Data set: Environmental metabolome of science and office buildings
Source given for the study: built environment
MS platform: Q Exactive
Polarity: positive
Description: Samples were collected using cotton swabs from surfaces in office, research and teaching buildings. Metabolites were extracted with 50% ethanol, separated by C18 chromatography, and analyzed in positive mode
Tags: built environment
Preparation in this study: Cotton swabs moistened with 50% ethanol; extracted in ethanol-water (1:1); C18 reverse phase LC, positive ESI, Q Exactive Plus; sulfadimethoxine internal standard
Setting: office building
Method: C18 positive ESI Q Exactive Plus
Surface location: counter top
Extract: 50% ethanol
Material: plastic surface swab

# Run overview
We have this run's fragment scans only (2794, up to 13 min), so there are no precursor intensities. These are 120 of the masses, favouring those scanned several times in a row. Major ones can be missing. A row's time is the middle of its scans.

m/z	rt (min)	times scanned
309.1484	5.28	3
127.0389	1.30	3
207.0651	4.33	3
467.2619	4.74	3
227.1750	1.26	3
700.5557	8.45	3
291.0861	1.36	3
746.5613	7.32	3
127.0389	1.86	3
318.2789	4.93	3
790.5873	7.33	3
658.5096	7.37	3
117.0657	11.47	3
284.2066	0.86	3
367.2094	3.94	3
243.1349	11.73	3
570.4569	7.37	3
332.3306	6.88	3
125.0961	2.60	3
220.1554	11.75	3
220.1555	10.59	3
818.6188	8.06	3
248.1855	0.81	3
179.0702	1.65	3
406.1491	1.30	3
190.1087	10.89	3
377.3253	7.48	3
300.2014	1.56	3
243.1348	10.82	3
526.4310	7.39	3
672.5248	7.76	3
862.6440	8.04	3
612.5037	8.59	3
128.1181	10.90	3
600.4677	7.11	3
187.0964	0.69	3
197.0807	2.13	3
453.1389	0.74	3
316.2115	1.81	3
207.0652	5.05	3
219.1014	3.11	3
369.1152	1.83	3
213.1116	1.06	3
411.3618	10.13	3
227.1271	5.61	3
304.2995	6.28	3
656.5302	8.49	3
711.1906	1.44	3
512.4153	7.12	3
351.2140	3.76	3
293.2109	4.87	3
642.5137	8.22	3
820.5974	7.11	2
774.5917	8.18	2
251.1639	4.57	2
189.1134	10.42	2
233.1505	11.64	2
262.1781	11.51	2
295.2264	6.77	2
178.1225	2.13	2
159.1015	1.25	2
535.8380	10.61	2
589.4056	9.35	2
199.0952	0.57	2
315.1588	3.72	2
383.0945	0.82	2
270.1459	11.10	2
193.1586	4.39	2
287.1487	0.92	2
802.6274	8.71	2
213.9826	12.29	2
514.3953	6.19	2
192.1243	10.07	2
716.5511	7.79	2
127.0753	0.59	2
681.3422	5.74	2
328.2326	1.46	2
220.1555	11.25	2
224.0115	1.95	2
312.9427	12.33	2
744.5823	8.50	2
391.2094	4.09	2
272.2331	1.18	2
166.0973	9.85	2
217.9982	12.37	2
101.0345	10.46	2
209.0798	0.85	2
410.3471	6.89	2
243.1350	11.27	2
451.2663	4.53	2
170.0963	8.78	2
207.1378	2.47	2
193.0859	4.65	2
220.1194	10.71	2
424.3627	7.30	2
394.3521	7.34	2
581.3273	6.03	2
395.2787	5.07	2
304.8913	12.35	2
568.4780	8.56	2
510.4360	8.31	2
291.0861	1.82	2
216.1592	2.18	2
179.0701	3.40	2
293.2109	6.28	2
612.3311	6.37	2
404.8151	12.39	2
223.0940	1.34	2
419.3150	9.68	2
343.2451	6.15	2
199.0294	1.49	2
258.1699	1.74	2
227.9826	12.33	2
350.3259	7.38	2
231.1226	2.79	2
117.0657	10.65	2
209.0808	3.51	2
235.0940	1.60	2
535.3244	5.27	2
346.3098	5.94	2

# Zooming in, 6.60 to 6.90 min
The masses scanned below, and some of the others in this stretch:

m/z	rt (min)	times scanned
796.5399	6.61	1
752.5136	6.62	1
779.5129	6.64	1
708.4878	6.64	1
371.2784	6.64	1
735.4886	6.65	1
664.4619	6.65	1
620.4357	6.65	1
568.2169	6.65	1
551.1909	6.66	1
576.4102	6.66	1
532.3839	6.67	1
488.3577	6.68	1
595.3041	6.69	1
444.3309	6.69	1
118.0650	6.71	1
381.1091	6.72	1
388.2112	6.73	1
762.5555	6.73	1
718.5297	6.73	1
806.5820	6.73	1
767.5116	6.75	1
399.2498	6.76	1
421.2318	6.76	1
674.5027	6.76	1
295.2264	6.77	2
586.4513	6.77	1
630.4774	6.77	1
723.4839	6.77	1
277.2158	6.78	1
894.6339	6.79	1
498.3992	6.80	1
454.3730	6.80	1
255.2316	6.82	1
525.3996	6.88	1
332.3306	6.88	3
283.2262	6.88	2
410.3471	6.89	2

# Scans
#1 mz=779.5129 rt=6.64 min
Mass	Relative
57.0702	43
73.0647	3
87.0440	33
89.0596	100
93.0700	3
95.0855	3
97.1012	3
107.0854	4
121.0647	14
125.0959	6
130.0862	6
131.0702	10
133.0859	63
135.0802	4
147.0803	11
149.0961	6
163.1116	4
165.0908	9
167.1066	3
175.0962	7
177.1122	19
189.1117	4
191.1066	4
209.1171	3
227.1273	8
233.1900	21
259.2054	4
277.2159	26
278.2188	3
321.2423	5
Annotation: [M+H]+ of C40H74O14; best candidate, uncertain: Triton X-100.13, CC(C)(C)CC(C)(C)c1ccc(OCCOCCOCCOCCOCCOCCOCCOCCOCCOCCOCCOCCOCCO)cc1. Estimated probability 0.53.
Fragment ions:
- m/z 57.0702 C4H9+
- m/z 87.0440 C4H7O2+
- m/z 89.0596 C4H9O2+
- m/z 107.0854 C8H11+
- m/z 121.0647 C8H9O+
- m/z 125.0959 C8H13O+
- m/z 131.0702 C6H11O3+
- m/z 133.0859 C6H13O3+
- m/z 147.0803 C10H11O+
- m/z 149.0961 C10H13O+
- m/z 163.1116 C11H15O+
- m/z 165.0908 C10H13O2+
- m/z 175.0962 C8H15O4+
- m/z 177.1122 C8H17O4+
- m/z 189.1117 C9H17O4+
- m/z 191.1066 C12H15O2+
- m/z 227.1273 C12H19O4+
- m/z 233.1900 C16H25O+
- m/z 277.2159 C18H29O2+
- m/z 321.2423 C20H33O3+
Chance of each structure for C40H74O14 [M+H]+:
- Triton X-100.13, CC(C)(C)CC(C)(C)c1ccc(OCCOCCOCCOCCOCCOCCOCCOCCOCCOCCOCCOCCOCCO)cc1, p=0.53
- CCCCCCCCc1ccc(OCCOCCOCCOCCOCCOCCOCCOCCOCCOCCOCCOCCOCCO)cc1, p=0.05
- something else, p=0.42

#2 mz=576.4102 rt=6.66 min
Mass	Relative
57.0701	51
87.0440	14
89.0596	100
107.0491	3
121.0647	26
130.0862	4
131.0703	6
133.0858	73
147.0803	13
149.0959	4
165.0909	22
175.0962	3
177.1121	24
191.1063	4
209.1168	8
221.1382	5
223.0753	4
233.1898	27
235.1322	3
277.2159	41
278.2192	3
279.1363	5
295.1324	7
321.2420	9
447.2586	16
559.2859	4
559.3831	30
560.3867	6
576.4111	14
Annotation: [M+NH4]+ of C30H54O9; best candidate, uncertain: Anapoe-X-114, CC(C)(C)CC(C)(C)c1ccc(OCCOCCOCCOCCOCCOCCOCCOCCO)cc1. Estimated probability 0.54.
Fragment ions:
- m/z 57.0701 C4H9+
- m/z 87.0440 C4H7O2+
- m/z 89.0596 C4H9O2+
- m/z 121.0647 C8H9O+
- m/z 131.0703 C6H11O3+
- m/z 133.0858 C6H13O3+
- m/z 147.0803 C10H11O+
- m/z 149.0959 C10H13O+
- m/z 165.0909 C10H13O2+
- m/z 177.1121 C8H17O4+
- m/z 209.1168 C12H17O3+
- m/z 221.1382 C10H21O5+
- m/z 223.0753 C15H11O2+
- m/z 233.1898 C16H25O+
- m/z 277.2159 C18H29O2+
- m/z 295.1324 C19H19O3+
- m/z 447.2586 C22H39O9+
- m/z 559.3831 C30H55O9+
- m/z 576.4111 precursor
Chance of each structure for C30H54O9 [M+NH4]+:
- Anapoe-X-114, CC(C)(C)CC(C)(C)c1ccc(OCCOCCOCCOCCOCCOCCOCCOCCO)cc1, p=0.54
- CCCCCCCCc1ccc(OCCOCCOCCOCCOCCOCCOCCOCCO)cc1, p=0.11
- something else, p=0.35

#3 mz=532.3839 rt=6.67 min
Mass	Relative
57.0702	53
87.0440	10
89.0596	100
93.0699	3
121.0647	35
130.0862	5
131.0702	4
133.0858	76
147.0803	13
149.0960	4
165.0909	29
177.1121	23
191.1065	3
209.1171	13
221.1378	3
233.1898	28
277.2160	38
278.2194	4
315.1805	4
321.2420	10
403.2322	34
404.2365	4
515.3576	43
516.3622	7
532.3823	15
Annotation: Likely CC(C)(C)CC(C)(C)c1ccc(OCCOCCOCCOCCOCCOCCOCCO)cc1 (C28H50O8, [M+NH4]+). Estimated probability 0.74.
Fragment ions:
- m/z 57.0702 C4H9+ (piece *C(C)(C)C)
- m/z 87.0440 C4H7O2+
- m/z 121.0647 C8H9O+
- m/z 147.0803 C10H11O+
- m/z 149.0960 C10H13O+
- m/z 165.0909 C10H13O2+
- m/z 209.1171 C12H17O3+
- m/z 233.1898 C16H25O+ (piece *CCOc1ccc(C(C)(C)CC(C)(C)C)cc1)
- m/z 277.2160 C18H29O2+ (piece *CCOCCOc1ccc(C(C)(C)CC(C)(C)C)cc1)
- m/z 315.1805 C16H27O6+
- m/z 403.2322 C20H35O8+ (piece *c1ccc(OCCOCCOCCOCCOCCOCCOCCO)cc1)
- m/z 515.3576 C28H51O8+
- m/z 532.3823 precursor
Chance of each structure for C28H50O8 [M+NH4]+:
- CC(C)(C)CC(C)(C)c1ccc(OCCOCCOCCOCCOCCOCCOCCO)cc1, p=0.74
- something else, p=0.26

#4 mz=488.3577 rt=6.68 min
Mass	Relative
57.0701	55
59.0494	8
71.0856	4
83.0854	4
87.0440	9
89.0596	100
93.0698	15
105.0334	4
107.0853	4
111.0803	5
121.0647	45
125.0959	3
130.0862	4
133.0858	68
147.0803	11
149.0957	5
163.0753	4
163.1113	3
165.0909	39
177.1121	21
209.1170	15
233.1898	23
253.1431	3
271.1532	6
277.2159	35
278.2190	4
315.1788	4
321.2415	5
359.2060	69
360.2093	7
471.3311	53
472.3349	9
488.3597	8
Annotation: Likely CC(C)(C)CC(C)(C)c1ccc(OCCOCCOCCOCCOCCOCCO)cc1 (C26H46O7, [M+NH4]+). Estimated probability 0.78.
Fragment ions:
- m/z 57.0701 C4H9+ (piece *C(C)(C)C)
- m/z 59.0494 C3H7O+
- m/z 87.0440 C4H7O2+
- m/z 93.0698 C7H9+
- m/z 105.0334 C7H5O+
- m/z 111.0803 C7H11O+
- m/z 121.0647 C8H9O+
- m/z 147.0803 C10H11O+
- m/z 149.0957 C10H13O+
- m/z 165.0909 C10H13O2+
- m/z 209.1170 C12H17O3+
- m/z 233.1898 C16H25O+ (piece *CCOc1ccc(C(C)(C)CC(C)(C)C)cc1)
- m/z 271.1532 C14H23O5+
- m/z 359.2060 C18H31O7+ (piece *c1ccc(OCCOCCOCCOCCOCCOCCO)cc1)
- m/z 471.3311 C26H47O7+
- m/z 488.3597 precursor
Chance of each structure for C26H46O7 [M+NH4]+:
- CC(C)(C)CC(C)(C)c1ccc(OCCOCCOCCOCCOCCOCCO)cc1, p=0.78
- something else, p=0.22

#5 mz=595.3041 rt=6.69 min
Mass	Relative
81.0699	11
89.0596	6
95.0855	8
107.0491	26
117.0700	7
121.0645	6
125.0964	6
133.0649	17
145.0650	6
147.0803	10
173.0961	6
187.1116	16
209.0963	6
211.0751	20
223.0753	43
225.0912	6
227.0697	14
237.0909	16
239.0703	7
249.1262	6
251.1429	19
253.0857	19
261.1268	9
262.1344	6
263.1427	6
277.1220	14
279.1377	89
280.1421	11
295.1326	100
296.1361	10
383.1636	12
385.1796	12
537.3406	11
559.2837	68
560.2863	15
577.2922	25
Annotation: Mass differences fit H2O to 577.2922, 2 H2O to 559.2837. Candidate ion formulas, none certain: C30H47N2O8S+ 0.67. If C30H47N2O8S+: assigned product ions: 577.2922 C30H45N2O7S+, 559.2837 C30H43N2O6S+, 385.1796 C18H29N2O5S+, 383.1636 C18H27N2O5S+, 249.1262 C10H21N2O3S+, 225.0912 C15H13O2+, 187.1116 C13H15O+, 173.0961 C12H13O+, 147.0803 C10H11O+, 145.0650 C10H9O+, 133.0649 C9H9O+, 125.0964 C8H13O+, 121.0645 C8H9O+, 117.0700 C9H9+, 107.0491 C7H7O+, 95.0855 C7H11+, 81.0699 C6H9+. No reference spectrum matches.

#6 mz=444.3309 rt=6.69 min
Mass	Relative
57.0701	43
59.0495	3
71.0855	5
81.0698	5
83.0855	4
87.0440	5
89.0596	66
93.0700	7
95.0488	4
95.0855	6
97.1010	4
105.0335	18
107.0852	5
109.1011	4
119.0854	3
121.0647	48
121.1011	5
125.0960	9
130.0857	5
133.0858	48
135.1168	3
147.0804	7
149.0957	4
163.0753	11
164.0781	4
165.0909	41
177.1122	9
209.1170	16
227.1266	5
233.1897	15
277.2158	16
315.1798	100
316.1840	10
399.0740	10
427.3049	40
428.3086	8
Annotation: Likely CC(C)(C)CC(C)(C)c1ccc(OCCOCCOCCOCCOCCO)cc1 (C24H42O6, [M+NH4]+). Estimated probability 0.75.
Fragment ions:
- m/z 57.0701 C4H9+ (piece *C(C)(C)C)
- m/z 71.0855 C5H11+ (piece *CC(C)(C)C)
- m/z 81.0698 C6H9+
- m/z 83.0855 C6H11+
- m/z 87.0440 C4H7O2+
- m/z 93.0700 C7H9+
- m/z 95.0855 C7H11+
- m/z 105.0335 C7H5O+
- m/z 107.0852 C8H11+
- m/z 109.1011 C8H13+
- m/z 121.0647 C8H9O+
- m/z 121.1011 C9H13+
- m/z 125.0960 C8H13O+
- m/z 147.0804 C10H11O+
- m/z 163.0753 C10H11O2+
- m/z 165.0909 C10H13O2+
- m/z 209.1170 C12H17O3+
- m/z 233.1897 C16H25O+ (piece *CCOc1ccc(C(C)(C)CC(C)(C)C)cc1)
- m/z 315.1798 C16H27O6+ (piece *c1ccc(OCCOCCOCCOCCOCCO)cc1)
- m/z 427.3049 C24H43O6+
Chance of each structure for C24H42O6 [M+NH4]+:
- CC(C)(C)CC(C)(C)c1ccc(OCCOCCOCCOCCOCCO)cc1, p=0.75
- something else, p=0.25

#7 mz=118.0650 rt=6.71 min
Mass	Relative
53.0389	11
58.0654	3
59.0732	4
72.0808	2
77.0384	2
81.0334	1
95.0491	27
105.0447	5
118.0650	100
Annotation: Tentative composition C8H8N+.

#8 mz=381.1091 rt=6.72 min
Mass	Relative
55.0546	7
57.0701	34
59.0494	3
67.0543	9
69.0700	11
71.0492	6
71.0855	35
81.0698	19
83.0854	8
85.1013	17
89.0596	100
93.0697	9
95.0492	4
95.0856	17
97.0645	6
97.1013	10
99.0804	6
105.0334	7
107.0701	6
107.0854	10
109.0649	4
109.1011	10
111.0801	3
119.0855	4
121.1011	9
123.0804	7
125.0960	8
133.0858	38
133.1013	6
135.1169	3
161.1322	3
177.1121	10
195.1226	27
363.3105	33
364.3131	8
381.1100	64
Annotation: Low-mass fragments fit 133.1013 C10H13+, 133.0858 C6H13O3+, 125.0960 C8H13O+, 123.0804 C8H11O+, 121.1011 C9H13+, 109.1011 C8H13+, 107.0854 C8H11+, 107.0701 C4H11O3+, 99.0804 C6H11O+, 97.1013 C7H13+, 97.0645 C6H9O+, 95.0856 C7H11+, 93.0697 C7H9+, 89.0596 C4H9O2+, 85.1013 C6H13+, 83.0854 C6H11+, 81.0698 C6H9+, 71.0855 C5H11+, 71.0492 C4H7O+, 69.0700 C5H9+, 67.0543 C5H7+, 57.0701 C4H9+, 55.0546 C4H7+. Possible markers: 133.0858 (polyethylene glycol unit), 89.0596 (polyethylene glycol unit). Candidate ion formulas, none certain: C19H22ClO6+ 0.11. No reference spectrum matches.

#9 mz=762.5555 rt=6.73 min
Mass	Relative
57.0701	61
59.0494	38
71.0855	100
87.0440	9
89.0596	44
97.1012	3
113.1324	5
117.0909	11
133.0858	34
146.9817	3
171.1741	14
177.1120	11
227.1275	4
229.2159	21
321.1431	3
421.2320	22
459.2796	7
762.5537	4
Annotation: Likely formula C37H76O14 ([M+NH4]+, ion C37H80NO14+). Estimated probability 0.90. Likely class: Organooxygen compounds.
Fragment ions:
- m/z 57.0701 C4H9+
- m/z 59.0494 C3H7O+
- m/z 71.0855 C5H11+
- m/z 87.0440 C4H7O2+
- m/z 89.0596 C4H9O2+
- m/z 113.1324 C8H17+
- m/z 117.0909 C6H13O2+
- m/z 133.0858 C6H13O3+
- m/z 171.1741 C11H23O+
- m/z 177.1120 C8H17O4+
- m/z 229.2159 C14H29O2+
- m/z 459.2796 C20H43O11+
- m/z 762.5537 precursor
Chance of each structure for C37H76O14 [M+NH4]+:
- CCCCCCCCOCC(C)OCC(C)OCC(C)OCCOCCOCCOCCOCCOCCOCCOCCOCCOCCO (in silico), p=0.19
- CCCCCCCCCCCOCCOCCOCCOCCOCCOCCOCCOCCOCCOCCOCCOCCOCCO, p=0.08
- something else, p=0.73

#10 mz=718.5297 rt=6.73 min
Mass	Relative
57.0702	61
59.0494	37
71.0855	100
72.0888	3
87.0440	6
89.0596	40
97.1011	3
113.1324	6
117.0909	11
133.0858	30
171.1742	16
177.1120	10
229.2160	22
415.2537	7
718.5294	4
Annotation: Tentative composition C35H76NO13+. Estimated probability 0.56.
Fragment ions:
- m/z 57.0702 C4H9+
- m/z 59.0494 C3H7O+
- m/z 71.0855 C5H11+
- m/z 87.0440 C4H7O2+
- m/z 89.0596 C4H9O2+
- m/z 113.1324 C8H17+
- m/z 117.0909 C6H13O2+
- m/z 133.0858 C6H13O3+
- m/z 171.1742 C11H23O+
- m/z 177.1120 C8H17O4+
- m/z 229.2160 C14H29O2+
- m/z 415.2537 C18H39O10+
- m/z 718.5294 precursor
Chance of each structure for C35H72O13 [M+NH4]+:
- CCCCCCCCOCC(C)OCC(C)OCC(C)OCCOCCOCCOCCOCCOCCOCCOCCOCCO (in silico), p=0.21
- something else, p=0.79

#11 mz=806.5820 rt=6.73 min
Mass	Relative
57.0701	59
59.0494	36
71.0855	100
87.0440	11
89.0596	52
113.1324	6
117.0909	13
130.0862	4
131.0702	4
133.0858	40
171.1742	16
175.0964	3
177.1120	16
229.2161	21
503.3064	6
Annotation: [M+NH4]+ of C39H80O15; a weak lead is CCCCCCCCCCCOCCOCCOCCOCCOCCOCCOCCOCCOCCOCCOCCOCCOCCOCCO or something close to it. Estimated probability 0.51. Likely class: Organooxygen compounds.
Fragment ions:
- m/z 57.0701 C4H9+
- m/z 59.0494 C3H7O+
- m/z 71.0855 C5H11+
- m/z 87.0440 C4H7O2+
- m/z 89.0596 C4H9O2+
- m/z 113.1324 C8H17+
- m/z 117.0909 C6H13O2+
- m/z 133.0858 C6H13O3+
- m/z 171.1742 C11H23O+
- m/z 177.1120 C8H17O4+
- m/z 229.2161 C14H29O2+
- m/z 503.3064 C22H47O12+
Chance of each structure for C39H80O15 [M+NH4]+:
- CCCCCCCCCCCOCCOCCOCCOCCOCCOCCOCCOCCOCCOCCOCCOCCOCCOCCO, p=0.38
- something else, p=0.62

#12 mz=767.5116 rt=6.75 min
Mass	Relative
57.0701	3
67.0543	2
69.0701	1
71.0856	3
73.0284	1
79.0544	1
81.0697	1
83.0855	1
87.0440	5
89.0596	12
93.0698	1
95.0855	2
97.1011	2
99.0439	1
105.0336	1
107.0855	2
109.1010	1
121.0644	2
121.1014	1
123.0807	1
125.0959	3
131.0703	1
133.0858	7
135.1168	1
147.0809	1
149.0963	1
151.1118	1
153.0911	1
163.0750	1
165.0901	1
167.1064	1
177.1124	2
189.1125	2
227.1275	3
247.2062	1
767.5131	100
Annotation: Appears at about the same time as scan 9, and together they fit one molecule, C37H76O14, as [M+NH4]+ there and [M+Na]+ here. That would make the ion C37H76NaO14+.
Fragment ions:
- m/z 57.0701 C4H9+
- m/z 67.0543 C5H7+
- m/z 69.0701 C5H9+
- m/z 71.0856 C5H11+
- m/z 73.0284 C3H5O2+
- m/z 79.0544 C6H7+
- m/z 81.0697 C6H9+
- m/z 83.0855 C6H11+
- m/z 87.0440 C4H7O2+
- m/z 89.0596 C4H9O2+
- m/z 93.0698 C7H9+
- m/z 95.0855 C7H11+
- m/z 97.1011 C7H13+
- m/z 99.0439 C5H7O2+
- m/z 105.0336 C7H5O+
- m/z 107.0855 C8H11+
- m/z 109.1010 C8H13+
- m/z 121.0644 C8H9O+
- m/z 121.1014 C9H13+
- m/z 123.0807 C8H11O+
- m/z 125.0959 C8H13O+
- m/z 131.0703 C6H11O3+
- m/z 133.0858 C6H13O3+
- m/z 135.1168 C10H15+
- m/z 147.0809 C10H11O+
- m/z 149.0963 C10H13O+
- m/z 151.1118 C10H15O+
- m/z 153.0911 C9H13O2+
- m/z 163.0750 C10H11O2+
- m/z 165.0901 C10H13O2+
- m/z 167.1064 C10H15O2+
- m/z 177.1124 C8H17O4+
- m/z 189.1125 C9H17O4+
- m/z 227.1275 C12H19O4+
- m/z 247.2062 C17H27O+
- m/z 767.5131 precursor

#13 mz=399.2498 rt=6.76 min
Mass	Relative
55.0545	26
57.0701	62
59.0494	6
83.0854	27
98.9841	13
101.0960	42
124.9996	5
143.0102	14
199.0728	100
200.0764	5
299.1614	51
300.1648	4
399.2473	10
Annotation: Likely Tri(butoxyethyl)phosphate, CCCCOCCOP(=O)(OCCOCCCC)OCCOCCCC (C18H39O7P, [M+H]+). Estimated probability 0.80. Likely class: Organic phosphoric acids and derivatives.
Fragment ions:
- m/z 55.0545 C4H7+
- m/z 57.0701 C4H9+ (piece *CCCC)
- m/z 59.0494 C3H7O+
- m/z 83.0854 C6H11+
- m/z 98.9841 H4O4P+
- m/z 101.0960 C6H13O+ (piece *CCOCCCC)
- m/z 124.9996 C2H6O4P+
- m/z 143.0102 C2H8O5P+
- m/z 199.0728 C6H16O5P+
- m/z 299.1614 C12H28O6P+ (piece *OP(=O)(OCCOCCCC)OCCOCCCC)
- m/z 399.2473 precursor
Chance of each structure for C18H39O7P [M+H]+:
- Tri(butoxyethyl)phosphate, CCCCOCCOP(=O)(OCCOCCCC)OCCOCCCC, p=0.80
- something else, p=0.20

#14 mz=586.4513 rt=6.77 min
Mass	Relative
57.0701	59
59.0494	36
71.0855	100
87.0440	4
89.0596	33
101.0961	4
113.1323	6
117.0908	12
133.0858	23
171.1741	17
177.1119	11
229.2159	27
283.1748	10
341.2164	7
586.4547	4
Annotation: [M+NH4]+ of C29H60O10; a weak lead is CCCCCCCCCCCOCCOCCOCCOCCOCCOCCOCCOCCOCCO or something close to it. Estimated probability 0.51. Likely class: Organooxygen compounds.
Fragment ions:
- m/z 57.0701 C4H9+
- m/z 59.0494 C3H7O+
- m/z 71.0855 C5H11+
- m/z 89.0596 C4H9O2+
- m/z 113.1323 C8H17+
- m/z 117.0908 C6H13O2+
- m/z 133.0858 C6H13O3+
- m/z 171.1741 C11H23O+
- m/z 177.1119 C8H17O4+
- m/z 229.2159 C14H29O2+
- m/z 283.1748 C12H27O7+
- m/z 341.2164 C15H33O8+
- m/z 586.4547 precursor

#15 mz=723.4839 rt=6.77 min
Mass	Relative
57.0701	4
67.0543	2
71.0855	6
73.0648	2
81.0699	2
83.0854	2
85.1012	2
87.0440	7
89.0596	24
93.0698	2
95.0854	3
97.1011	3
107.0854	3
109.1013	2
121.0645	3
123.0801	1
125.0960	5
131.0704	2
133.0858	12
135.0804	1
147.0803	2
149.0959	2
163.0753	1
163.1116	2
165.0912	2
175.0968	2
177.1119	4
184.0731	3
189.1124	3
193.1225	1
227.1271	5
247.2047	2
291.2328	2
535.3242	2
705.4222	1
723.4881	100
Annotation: Tentative composition C35H72NaO13+. Another ion of the same compound would help confirm this. Estimated probability 0.59.
Fragment ions:
- m/z 57.0701 C4H9+
- m/z 67.0543 C5H7+
- m/z 71.0855 C5H11+
- m/z 73.0648 C4H9O+
- m/z 81.0699 C6H9+
- m/z 83.0854 C6H11+
- m/z 85.1012 C6H13+
- m/z 87.0440 C4H7O2+
- m/z 89.0596 C4H9O2+
- m/z 93.0698 C7H9+
- m/z 95.0854 C7H11+
- m/z 97.1011 C7H13+
- m/z 107.0854 C8H11+
- m/z 109.1013 C8H13+
- m/z 121.0645 C8H9O+
- m/z 123.0801 C8H11O+
- m/z 125.0960 C8H13O+
- m/z 131.0704 C6H11O3+
- m/z 133.0858 C6H13O3+
- m/z 135.0804 C9H11O+
- m/z 147.0803 C10H11O+
- m/z 149.0959 C10H13O+
- m/z 163.0753 C10H11O2+
- m/z 163.1116 C11H15O+
- m/z 165.0912 C10H13O2+
- m/z 175.0968 C8H15O4+
- m/z 177.1119 C8H17O4+
- m/z 189.1124 C9H17O4+
- m/z 193.1225 C12H17O2+
- m/z 227.1271 C12H19O4+
- m/z 247.2047 C17H27O+
- m/z 723.4881 precursor

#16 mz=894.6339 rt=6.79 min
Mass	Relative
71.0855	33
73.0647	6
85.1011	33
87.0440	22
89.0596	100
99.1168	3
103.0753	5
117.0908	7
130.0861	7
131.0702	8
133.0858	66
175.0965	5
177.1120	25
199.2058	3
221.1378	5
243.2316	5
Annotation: [M+NH4]+ of C43H88O17; a weak lead is CCCCCCCCCCCOCCOCCOCCOCCOCCOCCOCCOCCOCCOCCOCCOCCOCCOCCOCCOCCO or something close to it. Estimated probability 0.69.
Fragment ions:
- m/z 71.0855 C5H11+
- m/z 73.0647 C4H9O+
- m/z 85.1011 C6H13+
- m/z 87.0440 C4H7O2+
- m/z 89.0596 C4H9O2+
- m/z 103.0753 C5H11O2+
- m/z 117.0908 C6H13O2+
- m/z 131.0702 C6H11O3+
- m/z 133.0858 C6H13O3+
- m/z 175.0965 C8H15O4+
- m/z 177.1120 C8H17O4+
- m/z 221.1378 C10H21O5+
- m/z 243.2316 C15H31O2+

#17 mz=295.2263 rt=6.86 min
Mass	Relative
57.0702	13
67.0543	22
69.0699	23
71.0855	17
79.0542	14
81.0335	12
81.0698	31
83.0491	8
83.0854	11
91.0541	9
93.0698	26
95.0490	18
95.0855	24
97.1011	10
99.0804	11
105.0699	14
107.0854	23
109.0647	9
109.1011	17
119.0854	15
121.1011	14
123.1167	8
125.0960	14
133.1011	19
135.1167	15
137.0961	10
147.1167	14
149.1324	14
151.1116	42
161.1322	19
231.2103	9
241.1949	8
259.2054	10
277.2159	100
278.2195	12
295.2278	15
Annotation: Likely formula C18H30O3 ([M+H]+, ion C18H31O3+). Estimated probability 0.99.
Fragment ions:
- m/z 57.0702 C4H9+
- m/z 67.0543 C5H7+
- m/z 69.0699 C5H9+
- m/z 71.0855 C5H11+
- m/z 79.0542 C6H7+
- m/z 81.0335 C5H5O+
- m/z 81.0698 C6H9+
- m/z 83.0491 C5H7O+
- m/z 83.0854 C6H11+
- m/z 91.0541 C7H7+
- m/z 93.0698 C7H9+
- m/z 95.0490 C6H7O+
- m/z 95.0855 C7H11+
- m/z 97.1011 C7H13+
- m/z 99.0804 C6H11O+
- m/z 105.0699 C8H9+
- m/z 107.0854 C8H11+
- m/z 109.0647 C7H9O+
- m/z 109.1011 C8H13+
- m/z 119.0854 C9H11+
- m/z 121.1011 C9H13+
- m/z 123.1167 C9H15+
- m/z 125.0960 C8H13O+
- m/z 133.1011 C10H13+
- m/z 135.1167 C10H15+
- m/z 137.0961 C9H13O+
- m/z 147.1167 C11H15+
- m/z 149.1324 C11H17+
- m/z 151.1116 C10H15O+
- m/z 161.1322 C12H17+
- m/z 231.2103 C17H27+
- m/z 241.1949 C18H25+
- m/z 259.2054 C18H27O+
- m/z 277.2159 C18H29O2+
- m/z 295.2278 precursor

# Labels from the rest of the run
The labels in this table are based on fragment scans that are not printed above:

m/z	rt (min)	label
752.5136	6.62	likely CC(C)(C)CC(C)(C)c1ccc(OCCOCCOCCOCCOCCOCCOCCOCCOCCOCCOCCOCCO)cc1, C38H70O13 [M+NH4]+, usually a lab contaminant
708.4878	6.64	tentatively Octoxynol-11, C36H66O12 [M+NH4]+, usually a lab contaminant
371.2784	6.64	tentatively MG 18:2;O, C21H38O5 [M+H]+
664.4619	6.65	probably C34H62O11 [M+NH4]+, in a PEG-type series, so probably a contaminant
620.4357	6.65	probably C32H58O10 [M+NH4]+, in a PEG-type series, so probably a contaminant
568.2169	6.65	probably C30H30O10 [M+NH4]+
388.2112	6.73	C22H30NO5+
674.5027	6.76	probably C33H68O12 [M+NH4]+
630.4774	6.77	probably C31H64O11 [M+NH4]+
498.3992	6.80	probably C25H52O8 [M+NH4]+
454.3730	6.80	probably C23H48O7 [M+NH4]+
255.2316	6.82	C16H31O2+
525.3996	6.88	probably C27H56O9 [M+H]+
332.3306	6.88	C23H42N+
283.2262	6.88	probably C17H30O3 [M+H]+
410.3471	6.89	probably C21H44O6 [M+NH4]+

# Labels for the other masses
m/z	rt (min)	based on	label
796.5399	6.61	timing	probably [M+NH4]+ of the molecule that gives 779.5129 (tentatively Triton X-100.13), usually a lab contaminant
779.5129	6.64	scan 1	tentatively Triton X-100.13, C40H74O14 [M+H]+, usually a lab contaminant
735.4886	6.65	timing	probably [M+H]+ of the molecule that gives 752.5136 (C38H70O13), usually a lab contaminant
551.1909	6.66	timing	probably [M+H]+ of the molecule that gives 568.2169 (C30H30O10)
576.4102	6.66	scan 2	tentatively Anapoe-X-114, C30H54O9 [M+NH4]+, usually a lab contaminant
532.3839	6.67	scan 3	likely CC(C)(C)CC(C)(C)c1ccc(OCCOCCOCCOCCOCCOCCOCCO)cc1, C28H50O8 [M+NH4]+, usually a lab contaminant
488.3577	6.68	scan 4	likely CC(C)(C)CC(C)(C)c1ccc(OCCOCCOCCOCCOCCOCCO)cc1, C26H46O7 [M+NH4]+, usually a lab contaminant
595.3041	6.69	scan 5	unknown
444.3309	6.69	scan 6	likely CC(C)(C)CC(C)(C)c1ccc(OCCOCCOCCOCCOCCO)cc1, C24H42O6 [M+NH4]+, usually a lab contaminant
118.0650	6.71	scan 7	tentatively C8H8N+
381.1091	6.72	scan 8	unknown
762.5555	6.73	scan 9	probably C37H76O14 [M+NH4]+
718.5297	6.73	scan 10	tentatively C35H76NO13+
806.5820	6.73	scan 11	tentatively CCCCCCCCCCCOCCOCCOCCOCCOCCOCCOCCOCCOCCOCCOCCOCCOCCOCCO or an isomer, C39H80O15 [M+NH4]+, usually a lab contaminant
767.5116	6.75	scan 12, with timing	probably [M+Na]+ of the molecule that gives 762.5555 (C37H76O14)
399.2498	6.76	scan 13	likely Tri(butoxyethyl)phosphate, C18H39O7P [M+H]+, usually a lab contaminant
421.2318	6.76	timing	probably [M+Na]+ of the molecule that gives 399.2498 (likely Tri(butoxyethyl)phosphate), usually a lab contaminant
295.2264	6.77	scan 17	probably C18H30O3 [M+H]+
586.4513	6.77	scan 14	tentatively CCCCCCCCCCCOCCOCCOCCOCCOCCOCCOCCOCCOCCO or an isomer, C29H60O10 [M+NH4]+, usually a lab contaminant
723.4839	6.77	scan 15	tentatively C35H72NaO13+
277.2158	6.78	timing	probably [M+H-H2O]+ of the molecule that gives 295.2264 (C18H30O3)
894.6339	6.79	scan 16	tentatively CCCCCCCCCCCOCCOCCOCCOCCOCCOCCOCCOCCOCCOCCOCCOCCOCCOCCOCCOCCO or an isomer, C43H88O17 [M+NH4]+, usually a lab contaminant

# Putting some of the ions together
- At 6.62 min, 2 masses probably come from one molecule, likely CC(C)(C)CC(C)(C)c1ccc(OCCOCCOCCOCCOCCOCCOCCOCCOCCOCCOCCOCCO)cc1 (C38H70O13), usually a lab contaminant: 752.5136 [M+NH4]+ and 735.4886 [M+H]+.
- At 6.64 min, 2 masses probably come from one molecule, tentatively Triton X-100.13 (C40H74O14), usually a lab contaminant: 779.5129 [M+H]+ and 796.5399 [M+NH4]+.
- At 6.65 min, 2 masses probably come from one molecule, C30H30O10: 568.2169 [M+NH4]+ and 551.1909 [M+H]+.
- At 6.73 min, 2 masses probably come from one molecule, C37H76O14: 762.5555 [M+NH4]+ and 767.5116 [M+Na]+.
- At 6.76 min, 2 masses probably come from one molecule, likely Tri(butoxyethyl)phosphate (C18H39O7P), usually a lab contaminant: 399.2498 [M+H]+ and 421.2318 [M+Na]+.
- At 6.77 min, 2 masses probably come from one molecule, C18H30O3: 295.2264 [M+H]+ and 277.2158 [M+H-H2O]+.